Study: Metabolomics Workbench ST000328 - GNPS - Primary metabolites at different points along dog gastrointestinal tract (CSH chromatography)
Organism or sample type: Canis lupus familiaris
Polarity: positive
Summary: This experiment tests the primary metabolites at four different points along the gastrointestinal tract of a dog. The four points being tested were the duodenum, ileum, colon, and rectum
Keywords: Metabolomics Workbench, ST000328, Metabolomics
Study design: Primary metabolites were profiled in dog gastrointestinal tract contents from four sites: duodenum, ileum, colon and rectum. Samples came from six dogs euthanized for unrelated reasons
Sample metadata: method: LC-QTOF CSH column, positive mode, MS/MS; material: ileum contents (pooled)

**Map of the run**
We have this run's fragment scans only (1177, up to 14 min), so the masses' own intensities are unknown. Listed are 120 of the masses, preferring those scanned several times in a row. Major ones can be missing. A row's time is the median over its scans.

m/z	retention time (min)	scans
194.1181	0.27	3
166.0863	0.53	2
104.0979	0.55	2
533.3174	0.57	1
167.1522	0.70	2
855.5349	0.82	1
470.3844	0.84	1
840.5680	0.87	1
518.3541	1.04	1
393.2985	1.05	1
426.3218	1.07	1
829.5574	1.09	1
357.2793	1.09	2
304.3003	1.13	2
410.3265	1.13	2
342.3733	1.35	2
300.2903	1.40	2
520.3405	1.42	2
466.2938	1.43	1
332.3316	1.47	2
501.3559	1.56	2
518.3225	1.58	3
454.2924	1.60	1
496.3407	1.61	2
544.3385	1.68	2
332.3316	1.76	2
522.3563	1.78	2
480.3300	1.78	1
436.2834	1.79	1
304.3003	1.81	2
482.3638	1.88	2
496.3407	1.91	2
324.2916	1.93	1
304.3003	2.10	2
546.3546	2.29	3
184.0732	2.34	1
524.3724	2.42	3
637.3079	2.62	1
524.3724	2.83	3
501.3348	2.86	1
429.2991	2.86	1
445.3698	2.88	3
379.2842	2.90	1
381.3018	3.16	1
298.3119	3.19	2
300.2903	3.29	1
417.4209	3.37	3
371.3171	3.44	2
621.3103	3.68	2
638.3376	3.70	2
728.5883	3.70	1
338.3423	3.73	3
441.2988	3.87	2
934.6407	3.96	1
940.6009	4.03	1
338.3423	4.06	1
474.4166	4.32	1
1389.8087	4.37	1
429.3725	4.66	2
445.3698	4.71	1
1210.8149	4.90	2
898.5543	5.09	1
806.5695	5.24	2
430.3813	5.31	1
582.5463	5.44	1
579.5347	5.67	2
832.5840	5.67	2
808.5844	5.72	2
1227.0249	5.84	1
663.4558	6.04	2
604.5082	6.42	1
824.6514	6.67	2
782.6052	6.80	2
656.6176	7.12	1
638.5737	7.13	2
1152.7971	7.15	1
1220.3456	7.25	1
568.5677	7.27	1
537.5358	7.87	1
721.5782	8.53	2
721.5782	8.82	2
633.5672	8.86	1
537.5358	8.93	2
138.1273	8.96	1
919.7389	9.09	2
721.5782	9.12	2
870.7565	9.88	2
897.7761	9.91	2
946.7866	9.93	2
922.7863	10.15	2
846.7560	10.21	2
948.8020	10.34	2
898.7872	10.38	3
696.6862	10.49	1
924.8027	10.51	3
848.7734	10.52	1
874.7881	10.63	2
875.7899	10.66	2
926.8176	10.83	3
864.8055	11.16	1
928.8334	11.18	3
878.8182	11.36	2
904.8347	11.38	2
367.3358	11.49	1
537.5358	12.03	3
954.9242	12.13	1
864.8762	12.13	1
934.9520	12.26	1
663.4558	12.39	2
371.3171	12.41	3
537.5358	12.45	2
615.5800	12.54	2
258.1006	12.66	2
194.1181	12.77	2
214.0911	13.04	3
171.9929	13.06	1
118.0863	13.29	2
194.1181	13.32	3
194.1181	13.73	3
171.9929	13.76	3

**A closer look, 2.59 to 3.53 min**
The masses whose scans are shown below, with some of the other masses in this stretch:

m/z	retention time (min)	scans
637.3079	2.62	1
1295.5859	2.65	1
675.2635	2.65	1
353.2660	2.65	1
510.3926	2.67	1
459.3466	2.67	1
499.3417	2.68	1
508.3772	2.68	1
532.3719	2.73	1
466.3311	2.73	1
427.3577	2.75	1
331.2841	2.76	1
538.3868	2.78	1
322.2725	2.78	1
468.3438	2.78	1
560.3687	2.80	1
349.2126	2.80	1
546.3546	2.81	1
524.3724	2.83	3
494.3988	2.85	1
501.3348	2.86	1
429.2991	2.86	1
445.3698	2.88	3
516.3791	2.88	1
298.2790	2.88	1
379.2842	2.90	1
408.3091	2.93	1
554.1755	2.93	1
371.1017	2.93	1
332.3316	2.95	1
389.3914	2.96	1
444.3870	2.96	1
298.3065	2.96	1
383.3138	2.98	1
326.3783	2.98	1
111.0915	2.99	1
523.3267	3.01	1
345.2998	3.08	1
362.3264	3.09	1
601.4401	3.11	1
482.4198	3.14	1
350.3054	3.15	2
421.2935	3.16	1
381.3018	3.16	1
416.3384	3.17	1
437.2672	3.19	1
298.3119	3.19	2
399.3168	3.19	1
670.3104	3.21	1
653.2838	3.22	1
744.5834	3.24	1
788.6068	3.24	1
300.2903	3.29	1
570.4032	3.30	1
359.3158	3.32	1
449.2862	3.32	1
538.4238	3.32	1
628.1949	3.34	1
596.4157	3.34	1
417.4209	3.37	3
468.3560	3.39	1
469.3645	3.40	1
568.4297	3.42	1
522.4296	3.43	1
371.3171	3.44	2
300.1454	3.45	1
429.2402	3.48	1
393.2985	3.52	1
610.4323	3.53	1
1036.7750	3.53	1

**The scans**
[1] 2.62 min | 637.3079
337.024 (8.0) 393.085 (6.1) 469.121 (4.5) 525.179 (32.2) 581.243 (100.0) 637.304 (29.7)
Candidate ion formulas, none certain: C29H49O15+ 0.73. The first would be C29H48O15 as [M+H]+. If C29H49O15+: fragments: 581.243 C25H41O15+, 525.179 C21H33O15+, 393.085 C11H21O15+. Neutral losses: C4H8 to 581.243.

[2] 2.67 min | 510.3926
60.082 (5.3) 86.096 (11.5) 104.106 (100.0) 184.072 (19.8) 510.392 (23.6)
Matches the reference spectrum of LPC O-18:0: C26H56NO6P, ion [M+H]+.
Fragment ions: 510.392 C26H57NO6P+ precursor; 104.106 C5H14NO+; 86.096 C5H12N+; 60.082 C3H10N+

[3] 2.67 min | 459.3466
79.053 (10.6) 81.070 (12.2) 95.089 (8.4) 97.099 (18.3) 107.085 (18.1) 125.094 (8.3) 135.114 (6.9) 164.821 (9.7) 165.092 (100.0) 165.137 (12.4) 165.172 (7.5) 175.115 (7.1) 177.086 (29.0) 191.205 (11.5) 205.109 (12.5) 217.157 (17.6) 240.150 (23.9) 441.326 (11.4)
Fragments with one fitting formula: 165.137 C10H17N2+, 107.085 C8H11+, 81.070 C6H9+.

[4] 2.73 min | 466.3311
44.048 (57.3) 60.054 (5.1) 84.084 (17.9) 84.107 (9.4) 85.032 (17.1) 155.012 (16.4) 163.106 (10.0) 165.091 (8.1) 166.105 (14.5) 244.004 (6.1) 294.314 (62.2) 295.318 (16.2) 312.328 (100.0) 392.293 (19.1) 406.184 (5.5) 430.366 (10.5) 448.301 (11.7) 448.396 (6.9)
Ion formula C23H49NO6P+; adduct and structure open.

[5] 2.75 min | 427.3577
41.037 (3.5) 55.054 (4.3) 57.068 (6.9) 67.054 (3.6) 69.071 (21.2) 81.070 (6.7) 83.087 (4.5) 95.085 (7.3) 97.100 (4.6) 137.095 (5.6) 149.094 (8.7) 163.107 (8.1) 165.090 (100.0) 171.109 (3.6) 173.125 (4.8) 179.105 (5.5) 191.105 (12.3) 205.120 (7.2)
Tentative composition C29H47O2+. This ion alone may not settle the call. (p = 0.53).
Fragment ions: 191.105 C12H15O2+; 165.090 C10H13O2+; 137.095 C9H13O+; 95.085 C7H11+; 81.070 C6H9+; 55.054 C4H7+

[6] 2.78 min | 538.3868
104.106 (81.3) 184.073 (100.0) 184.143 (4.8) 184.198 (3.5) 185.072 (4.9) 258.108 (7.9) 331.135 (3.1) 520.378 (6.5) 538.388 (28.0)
Lipid: LPC 19:0 (C27H56NO7P, [M+H]+).
Fragment ions: 538.388 C27H57NO7P+ precursor; 258.108 C8H21NO6P+; 184.073 C5H15NO4P+; 104.106 C5H14NO+

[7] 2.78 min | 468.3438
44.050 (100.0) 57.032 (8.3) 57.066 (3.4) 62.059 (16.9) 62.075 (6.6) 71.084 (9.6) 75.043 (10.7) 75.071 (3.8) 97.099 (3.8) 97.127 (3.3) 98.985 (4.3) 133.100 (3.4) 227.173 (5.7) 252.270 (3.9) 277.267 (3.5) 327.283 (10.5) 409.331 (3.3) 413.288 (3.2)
Candidate ion formulas, none certain: C25H46N3O5+ 0.08. Fragments with one fitting formula: 75.043 C3H7O2+, 44.050 C2H6N+.

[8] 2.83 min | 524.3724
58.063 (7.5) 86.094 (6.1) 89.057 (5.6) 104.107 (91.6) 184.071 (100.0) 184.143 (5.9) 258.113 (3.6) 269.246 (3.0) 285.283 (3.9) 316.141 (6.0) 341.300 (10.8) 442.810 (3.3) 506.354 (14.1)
Level 3: LPC 18:0 | C26H54NO7P | [M+H]+.
Fragment ions: 104.107 C5H14NO+

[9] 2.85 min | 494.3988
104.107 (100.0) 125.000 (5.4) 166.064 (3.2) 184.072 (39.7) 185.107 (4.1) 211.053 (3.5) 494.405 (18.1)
Ion formula C26H57NO5P+; adduct and structure open. (p = 0.98).
Fragment ions: 184.072 C5H15NO4P+; 125.000 C2H6O4P+; 104.107 C5H14NO+

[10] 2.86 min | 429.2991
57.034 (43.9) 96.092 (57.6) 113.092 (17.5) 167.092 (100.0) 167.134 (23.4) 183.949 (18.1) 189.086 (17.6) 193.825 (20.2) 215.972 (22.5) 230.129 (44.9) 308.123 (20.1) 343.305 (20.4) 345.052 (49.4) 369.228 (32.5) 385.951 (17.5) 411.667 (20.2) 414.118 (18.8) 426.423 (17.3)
Fragments with one fitting formula: 167.092 C7H11N4O+, 57.034 C3H5O+.

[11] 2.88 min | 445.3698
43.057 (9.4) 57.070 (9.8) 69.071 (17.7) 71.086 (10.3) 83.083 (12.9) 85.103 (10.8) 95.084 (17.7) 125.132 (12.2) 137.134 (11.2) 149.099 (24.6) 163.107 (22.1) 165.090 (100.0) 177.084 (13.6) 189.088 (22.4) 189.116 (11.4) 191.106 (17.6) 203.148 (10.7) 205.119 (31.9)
Ion C29H49O3+, likely [M+H]+ of C29H48O3; structure open. Much of the strong signal is not assigned to this ion.

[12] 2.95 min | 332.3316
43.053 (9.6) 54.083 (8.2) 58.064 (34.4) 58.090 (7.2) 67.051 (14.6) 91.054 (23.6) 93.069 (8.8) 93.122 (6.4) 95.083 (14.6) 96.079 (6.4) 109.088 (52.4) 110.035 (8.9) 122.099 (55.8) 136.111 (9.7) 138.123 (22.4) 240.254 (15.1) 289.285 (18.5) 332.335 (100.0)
Fragments with one fitting formula: 136.111 C9H14N+, 93.069 C7H9+, 91.054 C7H7+. Possible markers: 91.054 (benzyl or tropylium).

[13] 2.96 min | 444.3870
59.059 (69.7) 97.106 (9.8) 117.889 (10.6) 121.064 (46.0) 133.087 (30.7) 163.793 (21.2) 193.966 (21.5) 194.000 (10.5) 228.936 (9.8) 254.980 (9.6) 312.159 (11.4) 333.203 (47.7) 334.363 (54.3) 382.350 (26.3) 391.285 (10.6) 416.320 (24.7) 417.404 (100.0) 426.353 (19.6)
Fragments with one fitting formula: 121.064 C8H9O+, 59.059 C2H7N2+.

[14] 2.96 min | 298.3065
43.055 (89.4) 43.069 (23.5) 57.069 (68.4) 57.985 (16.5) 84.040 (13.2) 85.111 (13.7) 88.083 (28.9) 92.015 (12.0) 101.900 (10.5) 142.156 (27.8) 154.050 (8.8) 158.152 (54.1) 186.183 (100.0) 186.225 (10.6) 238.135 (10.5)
Fragments with one fitting formula: 57.069 C4H9+, 43.055 C3H7+.

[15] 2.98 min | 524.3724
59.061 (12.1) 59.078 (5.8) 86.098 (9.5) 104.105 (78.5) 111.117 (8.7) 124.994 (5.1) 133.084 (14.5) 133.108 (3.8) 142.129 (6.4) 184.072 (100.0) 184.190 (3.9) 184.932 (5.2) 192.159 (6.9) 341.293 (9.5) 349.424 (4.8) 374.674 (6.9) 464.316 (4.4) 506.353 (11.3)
Fragments are those of a lysophosphatidylcholine. Mass fits LPC 18:0, C26H54NO7P, as [M+H]+.
Fragment ions: 192.159 C9H22NO3+; 184.072 C5H15NO4P+; 111.117 C8H15+

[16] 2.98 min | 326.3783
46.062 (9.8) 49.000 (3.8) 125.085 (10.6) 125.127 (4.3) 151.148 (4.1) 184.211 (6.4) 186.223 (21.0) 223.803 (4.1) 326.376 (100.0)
Tentative composition C22H48N+.

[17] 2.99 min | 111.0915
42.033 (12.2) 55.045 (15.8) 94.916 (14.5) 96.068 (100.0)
Tentative composition C6H11N2+. (p = 0.68).
Fragment ions: 42.033 C2H4N+ (C4H7N lost)

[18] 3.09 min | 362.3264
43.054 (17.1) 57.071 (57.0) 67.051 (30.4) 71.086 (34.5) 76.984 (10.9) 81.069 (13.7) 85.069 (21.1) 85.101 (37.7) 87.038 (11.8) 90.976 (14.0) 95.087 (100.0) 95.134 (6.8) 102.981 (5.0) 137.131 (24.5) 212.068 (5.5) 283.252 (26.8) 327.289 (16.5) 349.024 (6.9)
Ion formula C20H44NO4+; adduct and structure open. A better scan would help confirm this.

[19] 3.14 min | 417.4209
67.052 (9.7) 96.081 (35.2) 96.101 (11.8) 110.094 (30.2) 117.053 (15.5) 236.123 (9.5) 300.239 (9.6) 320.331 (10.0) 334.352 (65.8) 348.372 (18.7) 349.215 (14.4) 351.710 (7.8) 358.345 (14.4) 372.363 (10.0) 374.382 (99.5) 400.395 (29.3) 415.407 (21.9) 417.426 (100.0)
Neutral losses: C3H9N to 358.345. Fragments with one fitting formula: 96.081 C6H10N+.

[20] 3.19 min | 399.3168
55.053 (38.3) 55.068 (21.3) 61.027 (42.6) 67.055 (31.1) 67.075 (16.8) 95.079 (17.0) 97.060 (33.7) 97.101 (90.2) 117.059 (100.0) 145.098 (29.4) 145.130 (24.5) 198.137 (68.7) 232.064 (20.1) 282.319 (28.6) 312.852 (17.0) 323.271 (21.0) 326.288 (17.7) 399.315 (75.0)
Fragments with one fitting formula: 97.101 C7H13+, 61.027 C2H5O2+.

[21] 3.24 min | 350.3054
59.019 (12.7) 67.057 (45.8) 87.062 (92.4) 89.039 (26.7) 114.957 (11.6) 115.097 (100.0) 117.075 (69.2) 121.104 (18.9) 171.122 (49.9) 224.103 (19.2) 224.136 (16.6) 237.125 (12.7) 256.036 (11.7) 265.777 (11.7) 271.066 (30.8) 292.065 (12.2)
Fragments with one fitting formula: 115.097 C4H11N4+, 89.039 C7H5+.

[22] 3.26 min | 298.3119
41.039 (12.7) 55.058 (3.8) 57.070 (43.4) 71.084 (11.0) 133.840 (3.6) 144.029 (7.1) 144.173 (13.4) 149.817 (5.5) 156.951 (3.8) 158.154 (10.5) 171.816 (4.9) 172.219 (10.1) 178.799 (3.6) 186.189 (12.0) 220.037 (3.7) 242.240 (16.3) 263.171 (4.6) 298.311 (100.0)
Fragments with one fitting formula: 158.154 C9H20NO+, 57.070 C4H9+, 41.039 C3H5+.

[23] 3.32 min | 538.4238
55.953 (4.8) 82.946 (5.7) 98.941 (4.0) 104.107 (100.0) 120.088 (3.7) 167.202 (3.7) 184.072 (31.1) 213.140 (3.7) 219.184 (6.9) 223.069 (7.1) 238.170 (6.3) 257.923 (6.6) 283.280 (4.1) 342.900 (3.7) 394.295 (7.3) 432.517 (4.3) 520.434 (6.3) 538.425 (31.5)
Ion C28H61NO6P+, likely [M+H]+ of C28H60NO6P; structure open. (p = 0.72).
Fragment ions: 538.425 C28H61NO6P+ precursor; 184.072 C5H15NO4P+; 104.107 C5H14NO+

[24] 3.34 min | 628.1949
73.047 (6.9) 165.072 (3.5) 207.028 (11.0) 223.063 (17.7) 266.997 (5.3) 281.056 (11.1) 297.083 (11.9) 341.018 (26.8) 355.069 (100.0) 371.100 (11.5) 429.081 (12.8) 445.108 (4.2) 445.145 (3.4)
Likely siloxane background ion. (p = 0.95)

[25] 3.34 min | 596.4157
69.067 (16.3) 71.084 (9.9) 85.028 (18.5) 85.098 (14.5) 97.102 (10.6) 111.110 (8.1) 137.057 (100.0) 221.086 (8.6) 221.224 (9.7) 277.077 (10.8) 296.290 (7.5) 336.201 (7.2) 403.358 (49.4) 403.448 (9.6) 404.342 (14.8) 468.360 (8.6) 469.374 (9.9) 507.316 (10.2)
Tentative composition C33H58NO8+. A better scan would help confirm this. Much of the strong signal is not assigned to this ion.

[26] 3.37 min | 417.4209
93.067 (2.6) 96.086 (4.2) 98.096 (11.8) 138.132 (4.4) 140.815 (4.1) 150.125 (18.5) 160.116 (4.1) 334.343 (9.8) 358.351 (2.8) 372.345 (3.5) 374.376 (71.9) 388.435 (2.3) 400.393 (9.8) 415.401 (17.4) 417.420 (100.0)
Tentative composition C28H53N2+. (p = 0.63).
Fragment ions: 417.420 C28H53N2+ precursor; 400.393 C28H50N+ (NH3 lost); 374.376 C26H48N+ (C2H5N lost); 98.096 C6H12N+

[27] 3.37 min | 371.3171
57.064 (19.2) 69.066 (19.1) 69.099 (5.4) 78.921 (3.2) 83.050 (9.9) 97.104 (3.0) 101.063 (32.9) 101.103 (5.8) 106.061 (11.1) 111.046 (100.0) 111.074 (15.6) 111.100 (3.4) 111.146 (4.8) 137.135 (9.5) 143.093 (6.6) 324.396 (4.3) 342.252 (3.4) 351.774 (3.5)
Tentative composition C22H43O4+. Much of the strong signal is not assigned to this ion.

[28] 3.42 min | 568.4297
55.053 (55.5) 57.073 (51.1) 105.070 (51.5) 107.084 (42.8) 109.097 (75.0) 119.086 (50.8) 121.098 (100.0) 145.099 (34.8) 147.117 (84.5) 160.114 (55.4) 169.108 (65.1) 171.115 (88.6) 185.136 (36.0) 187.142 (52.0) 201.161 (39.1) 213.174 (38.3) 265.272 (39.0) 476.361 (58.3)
Fragments with one fitting formula: 147.117 C11H15+, 105.070 C8H9+.

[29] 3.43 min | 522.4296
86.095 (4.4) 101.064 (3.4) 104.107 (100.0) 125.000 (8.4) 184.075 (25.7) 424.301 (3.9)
Candidate ion formulas, none certain: C28H61NO5P+ 0.25. Fragments with one fitting formula: 104.107 C5H14NO+. Possible markers: 104.107 (choline).

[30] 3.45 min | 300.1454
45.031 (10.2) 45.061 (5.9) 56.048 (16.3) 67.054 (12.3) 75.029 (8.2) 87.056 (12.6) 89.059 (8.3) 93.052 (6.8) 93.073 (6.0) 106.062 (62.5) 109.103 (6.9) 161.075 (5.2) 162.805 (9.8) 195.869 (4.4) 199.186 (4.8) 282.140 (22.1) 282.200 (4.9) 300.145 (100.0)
Fragments with one fitting formula: 89.059 C4H9O2+, 87.056 C3H7N2O+, 67.054 C5H7+.

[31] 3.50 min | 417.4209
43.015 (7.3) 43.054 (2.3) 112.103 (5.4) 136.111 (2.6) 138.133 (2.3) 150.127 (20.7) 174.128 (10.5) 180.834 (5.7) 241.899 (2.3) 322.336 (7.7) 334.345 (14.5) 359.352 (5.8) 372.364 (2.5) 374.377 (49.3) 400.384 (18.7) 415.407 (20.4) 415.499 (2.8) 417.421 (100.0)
Fragments with one fitting formula: 150.127 C10H16N+, 136.111 C9H14N+.

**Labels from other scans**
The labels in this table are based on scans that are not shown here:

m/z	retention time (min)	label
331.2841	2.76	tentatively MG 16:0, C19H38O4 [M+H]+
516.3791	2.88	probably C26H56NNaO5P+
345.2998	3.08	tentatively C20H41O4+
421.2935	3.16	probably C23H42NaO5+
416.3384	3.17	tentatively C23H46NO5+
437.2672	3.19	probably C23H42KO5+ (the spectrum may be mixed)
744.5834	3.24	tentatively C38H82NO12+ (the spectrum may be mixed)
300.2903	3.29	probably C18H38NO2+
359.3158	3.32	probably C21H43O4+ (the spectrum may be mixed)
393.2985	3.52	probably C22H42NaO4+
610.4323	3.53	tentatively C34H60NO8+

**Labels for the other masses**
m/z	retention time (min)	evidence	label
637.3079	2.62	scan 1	not assigned
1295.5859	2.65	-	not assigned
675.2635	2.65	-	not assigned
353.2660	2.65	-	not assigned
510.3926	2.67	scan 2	putatively LPC O-18:0, C26H56NO6P [M+H]+
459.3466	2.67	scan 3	not assigned
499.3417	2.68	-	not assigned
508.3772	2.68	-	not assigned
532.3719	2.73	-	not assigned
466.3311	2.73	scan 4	probably C23H49NO6P+
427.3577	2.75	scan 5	tentatively C29H47O2+
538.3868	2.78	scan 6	LPC 19:0, C27H56NO7P [M+H]+
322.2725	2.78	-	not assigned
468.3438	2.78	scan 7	not assigned
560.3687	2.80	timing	probably [M+Na]+ of the molecule that gives 538.3868 (LPC 19:0)
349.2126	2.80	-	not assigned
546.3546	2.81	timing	probably [M+Na]+ of the molecule that gives 524.3724 (LPC 18:0)
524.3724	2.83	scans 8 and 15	LPC 18:0, C26H54NO7P [M+H]+
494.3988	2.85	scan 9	C26H57NO5P+
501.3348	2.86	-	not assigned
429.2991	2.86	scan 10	not assigned
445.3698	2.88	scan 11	probably C29H48O3 [M+H]+ (the spectrum may be mixed)
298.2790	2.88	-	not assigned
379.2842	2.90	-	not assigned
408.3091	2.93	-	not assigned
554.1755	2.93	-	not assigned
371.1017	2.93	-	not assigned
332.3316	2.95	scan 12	not assigned
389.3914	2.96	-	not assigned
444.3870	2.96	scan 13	not assigned
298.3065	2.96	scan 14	not assigned
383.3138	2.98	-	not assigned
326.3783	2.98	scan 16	tentatively C22H48N+
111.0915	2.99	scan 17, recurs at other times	tentatively C6H11N2+ (perhaps background, or a peak's tail)
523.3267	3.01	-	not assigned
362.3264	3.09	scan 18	probably C20H44NO4+
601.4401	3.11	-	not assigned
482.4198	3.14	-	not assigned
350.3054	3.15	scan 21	not assigned
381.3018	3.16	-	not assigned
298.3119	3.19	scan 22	not assigned
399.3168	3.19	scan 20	not assigned
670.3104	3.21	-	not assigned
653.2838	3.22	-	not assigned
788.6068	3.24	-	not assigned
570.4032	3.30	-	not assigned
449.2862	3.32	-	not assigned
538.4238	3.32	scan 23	probably C28H60NO6P [M+H]+
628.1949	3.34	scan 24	probably a siloxane background ion
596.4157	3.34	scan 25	tentatively C33H58NO8+ (the spectrum may be mixed)
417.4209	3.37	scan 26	tentatively C28H53N2+
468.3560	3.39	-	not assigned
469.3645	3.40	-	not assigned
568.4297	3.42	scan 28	not assigned
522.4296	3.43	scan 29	not assigned
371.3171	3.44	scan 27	tentatively C22H43O4+ (the spectrum may be mixed)
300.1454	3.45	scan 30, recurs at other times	not assigned (perhaps background, or a peak's tail)
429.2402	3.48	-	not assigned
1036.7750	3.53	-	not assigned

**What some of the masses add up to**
- At 2.78 min, 2 masses probably come from one molecule, LPC 19:0 (C27H56NO7P): 538.3868 [M+H]+ and 560.3687 [M+Na]+.
- At 2.83 min, 2 masses probably come from one molecule, LPC 18:0 (C26H54NO7P): 524.3724 [M+H]+ and 546.3546 [M+Na]+.